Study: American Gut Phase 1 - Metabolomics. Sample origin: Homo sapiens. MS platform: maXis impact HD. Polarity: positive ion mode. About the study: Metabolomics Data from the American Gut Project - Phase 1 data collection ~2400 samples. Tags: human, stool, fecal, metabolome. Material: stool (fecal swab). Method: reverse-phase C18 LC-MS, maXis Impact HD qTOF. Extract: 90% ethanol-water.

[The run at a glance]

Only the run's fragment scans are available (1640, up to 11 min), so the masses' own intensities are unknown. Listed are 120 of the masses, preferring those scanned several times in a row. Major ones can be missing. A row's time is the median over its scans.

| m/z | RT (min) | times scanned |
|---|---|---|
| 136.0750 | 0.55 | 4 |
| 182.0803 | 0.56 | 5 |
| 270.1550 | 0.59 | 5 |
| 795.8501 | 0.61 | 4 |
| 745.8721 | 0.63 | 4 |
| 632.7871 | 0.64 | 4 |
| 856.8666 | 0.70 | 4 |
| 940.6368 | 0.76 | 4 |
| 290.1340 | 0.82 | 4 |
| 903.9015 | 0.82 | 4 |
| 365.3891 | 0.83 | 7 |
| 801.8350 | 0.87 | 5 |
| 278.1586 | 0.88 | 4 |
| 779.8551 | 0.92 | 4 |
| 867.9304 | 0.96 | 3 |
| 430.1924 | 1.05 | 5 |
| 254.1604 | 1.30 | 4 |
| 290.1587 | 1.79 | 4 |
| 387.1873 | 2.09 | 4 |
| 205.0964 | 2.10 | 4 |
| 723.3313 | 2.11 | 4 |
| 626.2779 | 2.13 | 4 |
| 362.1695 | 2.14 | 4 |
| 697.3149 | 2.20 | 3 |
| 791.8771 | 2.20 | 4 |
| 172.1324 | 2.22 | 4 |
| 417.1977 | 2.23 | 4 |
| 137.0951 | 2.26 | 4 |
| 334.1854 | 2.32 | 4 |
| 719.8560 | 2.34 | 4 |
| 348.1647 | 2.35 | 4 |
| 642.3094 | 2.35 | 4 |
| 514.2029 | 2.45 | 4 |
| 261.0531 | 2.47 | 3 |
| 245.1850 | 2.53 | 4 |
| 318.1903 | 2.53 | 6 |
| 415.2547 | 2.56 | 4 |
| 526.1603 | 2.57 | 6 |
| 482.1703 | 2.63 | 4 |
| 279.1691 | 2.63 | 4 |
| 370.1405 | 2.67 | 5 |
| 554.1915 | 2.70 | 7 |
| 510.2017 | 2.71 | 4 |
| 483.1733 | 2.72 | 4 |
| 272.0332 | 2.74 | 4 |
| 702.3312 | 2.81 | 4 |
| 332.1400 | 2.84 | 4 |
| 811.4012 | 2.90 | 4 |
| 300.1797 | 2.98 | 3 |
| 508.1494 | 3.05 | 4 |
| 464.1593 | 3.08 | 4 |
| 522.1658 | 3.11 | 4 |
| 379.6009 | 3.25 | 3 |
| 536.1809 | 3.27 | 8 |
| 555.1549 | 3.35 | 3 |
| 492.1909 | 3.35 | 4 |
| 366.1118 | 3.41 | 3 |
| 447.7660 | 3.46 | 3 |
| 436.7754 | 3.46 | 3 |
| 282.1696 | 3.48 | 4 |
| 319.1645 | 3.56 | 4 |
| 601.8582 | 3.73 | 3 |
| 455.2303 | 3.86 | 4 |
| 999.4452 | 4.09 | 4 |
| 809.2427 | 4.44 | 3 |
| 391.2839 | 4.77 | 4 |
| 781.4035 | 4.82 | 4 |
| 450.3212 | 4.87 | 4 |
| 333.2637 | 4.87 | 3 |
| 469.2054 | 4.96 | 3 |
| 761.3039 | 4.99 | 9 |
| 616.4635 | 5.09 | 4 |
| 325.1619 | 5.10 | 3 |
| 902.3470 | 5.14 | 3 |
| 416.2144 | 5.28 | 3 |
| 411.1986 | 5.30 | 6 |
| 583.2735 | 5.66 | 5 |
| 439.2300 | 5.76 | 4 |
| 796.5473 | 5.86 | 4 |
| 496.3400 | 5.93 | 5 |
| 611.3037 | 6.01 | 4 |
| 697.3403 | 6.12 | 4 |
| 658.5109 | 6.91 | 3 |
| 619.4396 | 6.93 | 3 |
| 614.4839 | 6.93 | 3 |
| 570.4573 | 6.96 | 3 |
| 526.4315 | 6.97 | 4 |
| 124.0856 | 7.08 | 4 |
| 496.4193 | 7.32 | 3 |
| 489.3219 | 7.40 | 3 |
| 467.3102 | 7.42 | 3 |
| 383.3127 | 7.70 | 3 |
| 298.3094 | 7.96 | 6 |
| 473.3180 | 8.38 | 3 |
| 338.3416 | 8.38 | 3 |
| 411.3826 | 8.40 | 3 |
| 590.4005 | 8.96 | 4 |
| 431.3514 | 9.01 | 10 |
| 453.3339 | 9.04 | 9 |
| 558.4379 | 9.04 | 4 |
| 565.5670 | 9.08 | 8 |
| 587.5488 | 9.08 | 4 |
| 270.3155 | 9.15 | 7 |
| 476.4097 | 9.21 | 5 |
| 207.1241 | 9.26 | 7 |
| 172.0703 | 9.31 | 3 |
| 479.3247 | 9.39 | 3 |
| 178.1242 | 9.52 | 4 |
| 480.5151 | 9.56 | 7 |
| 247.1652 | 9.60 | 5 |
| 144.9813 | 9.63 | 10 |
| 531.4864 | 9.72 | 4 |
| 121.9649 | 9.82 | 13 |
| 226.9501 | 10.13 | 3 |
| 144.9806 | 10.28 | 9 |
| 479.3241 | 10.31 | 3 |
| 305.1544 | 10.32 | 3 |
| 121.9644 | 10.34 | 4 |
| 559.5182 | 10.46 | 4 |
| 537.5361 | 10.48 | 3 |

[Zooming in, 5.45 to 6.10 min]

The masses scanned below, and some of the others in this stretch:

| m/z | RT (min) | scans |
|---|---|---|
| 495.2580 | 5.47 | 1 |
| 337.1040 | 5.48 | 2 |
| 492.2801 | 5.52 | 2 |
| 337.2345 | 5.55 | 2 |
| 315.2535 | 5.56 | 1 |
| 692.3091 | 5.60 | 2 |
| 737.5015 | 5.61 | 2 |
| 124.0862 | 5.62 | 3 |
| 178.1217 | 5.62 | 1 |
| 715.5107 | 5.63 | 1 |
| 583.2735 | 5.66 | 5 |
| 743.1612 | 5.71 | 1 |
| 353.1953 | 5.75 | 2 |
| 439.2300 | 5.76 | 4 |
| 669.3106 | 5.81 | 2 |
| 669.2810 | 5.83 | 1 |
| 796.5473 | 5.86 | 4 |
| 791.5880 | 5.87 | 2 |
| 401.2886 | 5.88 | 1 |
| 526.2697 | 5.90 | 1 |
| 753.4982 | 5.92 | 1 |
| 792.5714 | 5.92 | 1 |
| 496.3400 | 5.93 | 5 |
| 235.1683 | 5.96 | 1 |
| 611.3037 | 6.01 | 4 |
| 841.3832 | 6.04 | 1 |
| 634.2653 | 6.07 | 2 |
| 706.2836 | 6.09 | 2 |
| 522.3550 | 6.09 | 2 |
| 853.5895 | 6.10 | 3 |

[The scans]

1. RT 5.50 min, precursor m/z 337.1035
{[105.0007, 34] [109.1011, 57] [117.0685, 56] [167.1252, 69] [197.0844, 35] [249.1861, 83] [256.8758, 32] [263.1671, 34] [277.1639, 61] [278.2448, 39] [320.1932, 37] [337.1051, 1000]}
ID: Tentative composition C18H18NaO5+. A better scan would help confirm this.

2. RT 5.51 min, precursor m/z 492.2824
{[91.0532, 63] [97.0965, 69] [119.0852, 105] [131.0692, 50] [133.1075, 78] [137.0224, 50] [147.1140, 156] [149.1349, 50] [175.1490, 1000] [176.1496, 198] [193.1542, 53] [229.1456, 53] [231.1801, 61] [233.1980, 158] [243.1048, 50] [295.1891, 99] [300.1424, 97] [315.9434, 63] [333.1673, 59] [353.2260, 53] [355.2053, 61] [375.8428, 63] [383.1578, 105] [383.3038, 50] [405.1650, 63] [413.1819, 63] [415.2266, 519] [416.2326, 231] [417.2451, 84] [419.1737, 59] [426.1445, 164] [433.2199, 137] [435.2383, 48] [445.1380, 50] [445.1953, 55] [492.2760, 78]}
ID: Composition C23H42NO10+; not identified further. A better scan would help confirm this. Much of the strong signal is not assigned to this ion.

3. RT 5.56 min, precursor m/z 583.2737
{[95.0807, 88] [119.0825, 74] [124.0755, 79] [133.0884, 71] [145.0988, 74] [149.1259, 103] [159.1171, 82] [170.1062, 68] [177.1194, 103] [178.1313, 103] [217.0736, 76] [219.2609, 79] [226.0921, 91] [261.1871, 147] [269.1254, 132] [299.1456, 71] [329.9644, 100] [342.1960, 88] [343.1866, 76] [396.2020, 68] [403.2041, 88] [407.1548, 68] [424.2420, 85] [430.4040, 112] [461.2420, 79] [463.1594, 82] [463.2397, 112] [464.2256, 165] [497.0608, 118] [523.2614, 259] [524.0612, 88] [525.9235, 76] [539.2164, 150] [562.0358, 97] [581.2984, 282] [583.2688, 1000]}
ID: Tentative composition C27H44NaO12+. A better scan would help confirm this.

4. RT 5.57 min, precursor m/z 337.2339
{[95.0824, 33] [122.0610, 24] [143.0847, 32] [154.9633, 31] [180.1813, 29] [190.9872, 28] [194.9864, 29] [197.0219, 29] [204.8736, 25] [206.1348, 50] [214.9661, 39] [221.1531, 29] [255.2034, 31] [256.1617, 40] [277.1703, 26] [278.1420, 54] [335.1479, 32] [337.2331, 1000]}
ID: Tentative composition C18H34NaO4+. Another ion of the same compound would help confirm this.

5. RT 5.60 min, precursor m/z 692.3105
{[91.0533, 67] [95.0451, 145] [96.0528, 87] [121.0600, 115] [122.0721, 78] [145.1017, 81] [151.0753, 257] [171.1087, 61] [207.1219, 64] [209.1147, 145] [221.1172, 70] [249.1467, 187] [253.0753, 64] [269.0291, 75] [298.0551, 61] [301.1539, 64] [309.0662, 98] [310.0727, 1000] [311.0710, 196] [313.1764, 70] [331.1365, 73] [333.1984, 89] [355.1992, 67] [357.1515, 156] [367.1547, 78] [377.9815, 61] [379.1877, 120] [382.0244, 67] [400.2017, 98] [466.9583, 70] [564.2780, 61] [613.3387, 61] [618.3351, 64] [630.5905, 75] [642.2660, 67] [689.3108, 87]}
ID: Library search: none. No confident formula. By mass alone: 145.1017 C11H13+, 91.0533 C7H7+.

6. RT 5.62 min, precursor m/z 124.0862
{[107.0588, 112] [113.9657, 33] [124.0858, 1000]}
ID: Composition C6H10N3+; not identified further. A better scan would help confirm this.

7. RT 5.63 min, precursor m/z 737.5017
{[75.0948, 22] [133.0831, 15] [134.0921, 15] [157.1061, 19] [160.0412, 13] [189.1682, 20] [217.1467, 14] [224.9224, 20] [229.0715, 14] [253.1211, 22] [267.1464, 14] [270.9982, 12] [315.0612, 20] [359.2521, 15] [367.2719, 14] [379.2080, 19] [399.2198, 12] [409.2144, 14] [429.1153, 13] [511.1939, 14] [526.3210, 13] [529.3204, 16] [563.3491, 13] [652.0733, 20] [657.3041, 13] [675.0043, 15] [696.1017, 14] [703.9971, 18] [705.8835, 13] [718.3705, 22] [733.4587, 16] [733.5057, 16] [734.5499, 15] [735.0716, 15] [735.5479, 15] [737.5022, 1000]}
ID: Composition C36H74NaO13+; not identified further. Another ion of the same compound would help confirm this.

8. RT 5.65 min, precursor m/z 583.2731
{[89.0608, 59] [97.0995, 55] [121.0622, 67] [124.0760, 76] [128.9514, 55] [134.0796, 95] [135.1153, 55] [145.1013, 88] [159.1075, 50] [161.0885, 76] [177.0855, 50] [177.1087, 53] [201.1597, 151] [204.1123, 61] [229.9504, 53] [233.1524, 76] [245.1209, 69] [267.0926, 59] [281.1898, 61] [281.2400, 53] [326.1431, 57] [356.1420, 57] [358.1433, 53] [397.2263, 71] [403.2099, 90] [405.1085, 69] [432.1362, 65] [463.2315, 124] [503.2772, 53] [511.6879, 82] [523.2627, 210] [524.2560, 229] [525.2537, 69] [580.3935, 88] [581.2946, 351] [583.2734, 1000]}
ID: Tentative composition C27H44NaO12+. A better scan would help confirm this.

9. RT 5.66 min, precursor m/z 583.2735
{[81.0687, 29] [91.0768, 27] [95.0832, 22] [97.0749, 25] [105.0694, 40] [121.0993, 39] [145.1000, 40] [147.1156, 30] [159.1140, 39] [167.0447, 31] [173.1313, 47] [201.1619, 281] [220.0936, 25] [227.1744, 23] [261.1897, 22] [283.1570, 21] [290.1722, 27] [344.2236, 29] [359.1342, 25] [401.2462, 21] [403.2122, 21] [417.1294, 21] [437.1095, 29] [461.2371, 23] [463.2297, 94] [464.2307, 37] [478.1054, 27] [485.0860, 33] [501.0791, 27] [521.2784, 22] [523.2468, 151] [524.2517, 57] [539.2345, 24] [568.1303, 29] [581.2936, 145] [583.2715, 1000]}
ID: Tentative composition C27H44NaO12+. Estimated probability 0.66.
Peak assignments:
m/z 105.0694 C8H9+
m/z 145.1000 C11H13+
m/z 147.1156 C11H15+
m/z 173.1313 C13H17+
m/z 359.1342 C16H23O9+
m/z 583.2715 C27H44NaO12+ (precursor)

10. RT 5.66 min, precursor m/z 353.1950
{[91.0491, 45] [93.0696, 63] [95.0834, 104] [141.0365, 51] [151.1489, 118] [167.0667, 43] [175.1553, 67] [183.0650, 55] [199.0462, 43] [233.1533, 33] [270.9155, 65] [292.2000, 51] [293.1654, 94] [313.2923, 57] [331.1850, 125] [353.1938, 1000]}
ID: Tentative composition C17H30NaO6+. A better scan would help confirm this.

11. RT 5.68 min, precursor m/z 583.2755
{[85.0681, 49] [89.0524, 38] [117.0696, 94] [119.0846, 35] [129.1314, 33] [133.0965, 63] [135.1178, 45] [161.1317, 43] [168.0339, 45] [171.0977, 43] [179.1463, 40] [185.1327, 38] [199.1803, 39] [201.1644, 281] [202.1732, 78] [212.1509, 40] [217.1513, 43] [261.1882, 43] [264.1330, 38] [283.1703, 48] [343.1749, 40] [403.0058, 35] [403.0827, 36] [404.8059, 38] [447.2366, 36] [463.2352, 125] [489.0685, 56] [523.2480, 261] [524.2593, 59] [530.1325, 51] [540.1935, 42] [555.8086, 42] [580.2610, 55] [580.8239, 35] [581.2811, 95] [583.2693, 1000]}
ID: Tentative composition C27H44NaO12+. A better scan would help confirm this.

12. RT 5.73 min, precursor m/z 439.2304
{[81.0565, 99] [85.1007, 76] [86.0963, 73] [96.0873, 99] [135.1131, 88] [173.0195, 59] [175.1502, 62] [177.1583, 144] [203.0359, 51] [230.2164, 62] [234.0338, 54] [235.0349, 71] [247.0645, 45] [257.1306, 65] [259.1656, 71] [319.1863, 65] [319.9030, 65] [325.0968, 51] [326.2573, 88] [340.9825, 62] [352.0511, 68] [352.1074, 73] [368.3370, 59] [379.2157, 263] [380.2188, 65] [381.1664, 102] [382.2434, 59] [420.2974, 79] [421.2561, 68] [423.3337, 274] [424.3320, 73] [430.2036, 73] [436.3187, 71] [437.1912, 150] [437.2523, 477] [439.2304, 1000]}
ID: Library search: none. No confident formula. Neutral losses: C6H12O6 to 259.1656. By mass alone: 86.0963 C5H12N+, 85.1007 C6H13+. Possible markers: 86.0963 (leucine or isoleucine immonium).

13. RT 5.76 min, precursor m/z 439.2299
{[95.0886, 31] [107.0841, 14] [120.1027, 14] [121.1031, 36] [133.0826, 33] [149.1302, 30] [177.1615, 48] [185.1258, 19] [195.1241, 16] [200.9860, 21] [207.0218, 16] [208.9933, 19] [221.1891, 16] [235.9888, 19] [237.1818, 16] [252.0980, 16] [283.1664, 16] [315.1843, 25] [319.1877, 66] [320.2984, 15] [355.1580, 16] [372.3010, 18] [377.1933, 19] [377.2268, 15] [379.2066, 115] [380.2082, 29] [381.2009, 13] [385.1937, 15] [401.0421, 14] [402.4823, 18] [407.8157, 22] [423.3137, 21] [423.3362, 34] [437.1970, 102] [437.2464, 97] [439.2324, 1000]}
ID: Tentative composition C21H36NaO8+.

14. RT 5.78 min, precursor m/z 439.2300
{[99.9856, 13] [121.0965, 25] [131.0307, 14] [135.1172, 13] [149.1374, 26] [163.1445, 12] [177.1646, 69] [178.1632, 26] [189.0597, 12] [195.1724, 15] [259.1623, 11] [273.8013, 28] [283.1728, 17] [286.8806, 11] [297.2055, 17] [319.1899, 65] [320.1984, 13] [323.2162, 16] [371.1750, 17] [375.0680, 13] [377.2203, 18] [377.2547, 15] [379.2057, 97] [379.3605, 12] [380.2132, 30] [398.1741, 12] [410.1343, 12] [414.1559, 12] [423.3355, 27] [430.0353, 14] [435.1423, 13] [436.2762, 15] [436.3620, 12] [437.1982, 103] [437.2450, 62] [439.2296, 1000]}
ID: Tentative composition C21H36NaO8+.

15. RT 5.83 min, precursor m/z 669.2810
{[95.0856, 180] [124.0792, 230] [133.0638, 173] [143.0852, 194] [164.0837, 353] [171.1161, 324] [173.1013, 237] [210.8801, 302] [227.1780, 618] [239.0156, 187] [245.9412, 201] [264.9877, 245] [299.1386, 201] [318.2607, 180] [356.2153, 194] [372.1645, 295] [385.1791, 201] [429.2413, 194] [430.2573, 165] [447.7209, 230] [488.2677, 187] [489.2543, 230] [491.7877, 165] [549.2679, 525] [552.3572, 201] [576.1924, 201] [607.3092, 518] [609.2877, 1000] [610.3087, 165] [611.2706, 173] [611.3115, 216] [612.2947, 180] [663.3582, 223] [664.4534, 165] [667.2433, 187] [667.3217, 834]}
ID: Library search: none. No confident formula. By mass alone: 171.1161 C13H15+, 143.0852 C11H11+, 95.0856 C7H11+.

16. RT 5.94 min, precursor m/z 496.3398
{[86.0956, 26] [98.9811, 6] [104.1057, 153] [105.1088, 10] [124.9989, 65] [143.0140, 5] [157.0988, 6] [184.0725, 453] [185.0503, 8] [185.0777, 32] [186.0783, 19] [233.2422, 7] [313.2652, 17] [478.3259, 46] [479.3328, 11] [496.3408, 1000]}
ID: Fragments are those of a lysophosphatidylcholine. Mass fits LPC 16:0, C24H50NO7P, as [M+H]+. The spectrum gives chain length, not branching or attachment site.
Peak assignments:
m/z 86.0956 C5H12N+
m/z 124.9989 C2H6O4P+
m/z 184.0725 C5H15NO4P+
m/z 478.3259 C24H49NO6P+ loss of H2O
m/z 496.3408 C24H51NO7P+ (precursor)

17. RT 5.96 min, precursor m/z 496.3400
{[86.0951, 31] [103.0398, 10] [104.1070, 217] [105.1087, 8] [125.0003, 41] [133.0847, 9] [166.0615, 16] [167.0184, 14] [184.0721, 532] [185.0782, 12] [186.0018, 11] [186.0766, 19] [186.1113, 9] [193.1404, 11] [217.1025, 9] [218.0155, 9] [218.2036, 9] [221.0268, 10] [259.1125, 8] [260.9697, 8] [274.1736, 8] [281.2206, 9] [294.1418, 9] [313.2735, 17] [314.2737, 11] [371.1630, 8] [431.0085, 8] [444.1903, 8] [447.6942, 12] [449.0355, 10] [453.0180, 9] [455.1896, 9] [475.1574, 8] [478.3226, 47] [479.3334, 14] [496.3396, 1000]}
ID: lysophosphatidylcholine; LPC 16:0; C24H50NO7P; [M+H]+.
Peak assignments:
m/z 104.1070 C5H14NO+
m/z 125.0003 C2H6O4P+
m/z 184.0721 C5H15NO4P+
m/z 496.3396 C24H51NO7P+ (precursor)

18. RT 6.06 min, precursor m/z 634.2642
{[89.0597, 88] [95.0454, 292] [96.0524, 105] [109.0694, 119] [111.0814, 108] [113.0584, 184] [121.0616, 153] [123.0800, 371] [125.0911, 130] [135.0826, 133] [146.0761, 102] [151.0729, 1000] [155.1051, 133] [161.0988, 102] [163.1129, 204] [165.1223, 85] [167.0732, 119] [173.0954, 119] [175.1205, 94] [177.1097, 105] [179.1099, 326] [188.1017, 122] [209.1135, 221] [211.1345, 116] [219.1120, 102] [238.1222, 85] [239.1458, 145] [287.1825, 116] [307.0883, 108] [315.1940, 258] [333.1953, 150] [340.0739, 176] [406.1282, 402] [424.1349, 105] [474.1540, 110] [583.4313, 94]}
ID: Tentative composition C34H37N5NaO6+. Estimated probability 0.55.
Peak assignments:
m/z 121.0616 C6H10NaO+
m/z 123.0800 C8H11O+
m/z 151.0729 C7H12NaO2+
m/z 165.1223 C6H17N2O3+
m/z 167.0732 C12H9N+•
m/z 173.0954 C12H13O+
m/z 175.1205 C9H16N2Na+
m/z 188.1017 C7H14N3O3+
m/z 211.1345 C15H17N+•
m/z 219.1120 C12H15N2O2+
m/z 238.1222 C16H16NO+
m/z 333.1953 C22H25N2O+

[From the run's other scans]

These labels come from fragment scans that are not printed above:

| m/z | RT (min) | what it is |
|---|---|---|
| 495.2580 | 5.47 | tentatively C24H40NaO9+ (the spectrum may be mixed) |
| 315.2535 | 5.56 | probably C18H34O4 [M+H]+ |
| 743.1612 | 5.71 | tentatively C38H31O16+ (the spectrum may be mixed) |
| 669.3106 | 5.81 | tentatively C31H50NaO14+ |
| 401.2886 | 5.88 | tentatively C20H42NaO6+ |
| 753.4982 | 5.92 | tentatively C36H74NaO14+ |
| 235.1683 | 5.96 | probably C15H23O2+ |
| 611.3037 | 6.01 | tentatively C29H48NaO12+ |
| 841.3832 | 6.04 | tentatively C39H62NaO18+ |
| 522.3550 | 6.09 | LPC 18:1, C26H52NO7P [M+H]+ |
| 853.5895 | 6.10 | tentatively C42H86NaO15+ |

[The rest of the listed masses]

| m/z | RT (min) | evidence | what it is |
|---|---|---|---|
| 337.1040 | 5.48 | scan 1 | tentatively C18H18NaO5+ |
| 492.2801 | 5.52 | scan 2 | probably C23H42NO10+ (the spectrum may be mixed) |
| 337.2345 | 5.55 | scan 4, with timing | probably [M+Na]+ of the molecule that gives 315.2535 (C18H34O4) |
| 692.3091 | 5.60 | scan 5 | not assigned |
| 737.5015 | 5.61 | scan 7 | probably C36H74NaO13+ |
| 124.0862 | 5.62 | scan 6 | probably C6H10N3+ |
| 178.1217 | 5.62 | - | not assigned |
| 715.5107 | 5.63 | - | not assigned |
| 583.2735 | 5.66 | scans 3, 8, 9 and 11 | tentatively C27H44NaO12+ |
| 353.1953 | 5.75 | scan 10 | tentatively C17H30NaO6+ |
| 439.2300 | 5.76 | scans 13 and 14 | tentatively C21H36NaO8+ |
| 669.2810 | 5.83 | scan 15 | not assigned |
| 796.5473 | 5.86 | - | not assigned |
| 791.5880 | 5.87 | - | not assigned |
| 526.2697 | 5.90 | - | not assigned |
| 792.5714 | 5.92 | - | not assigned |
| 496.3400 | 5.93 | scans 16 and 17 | LPC 16:0, C24H50NO7P [M+H]+ |
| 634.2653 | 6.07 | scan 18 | tentatively C34H37N5NaO6+ |
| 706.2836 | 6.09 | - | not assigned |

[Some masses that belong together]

- At 5.56 min, 2 masses probably come from one molecule, C18H34O4: 315.2535 [M+H]+ and 337.2345 [M+Na]+.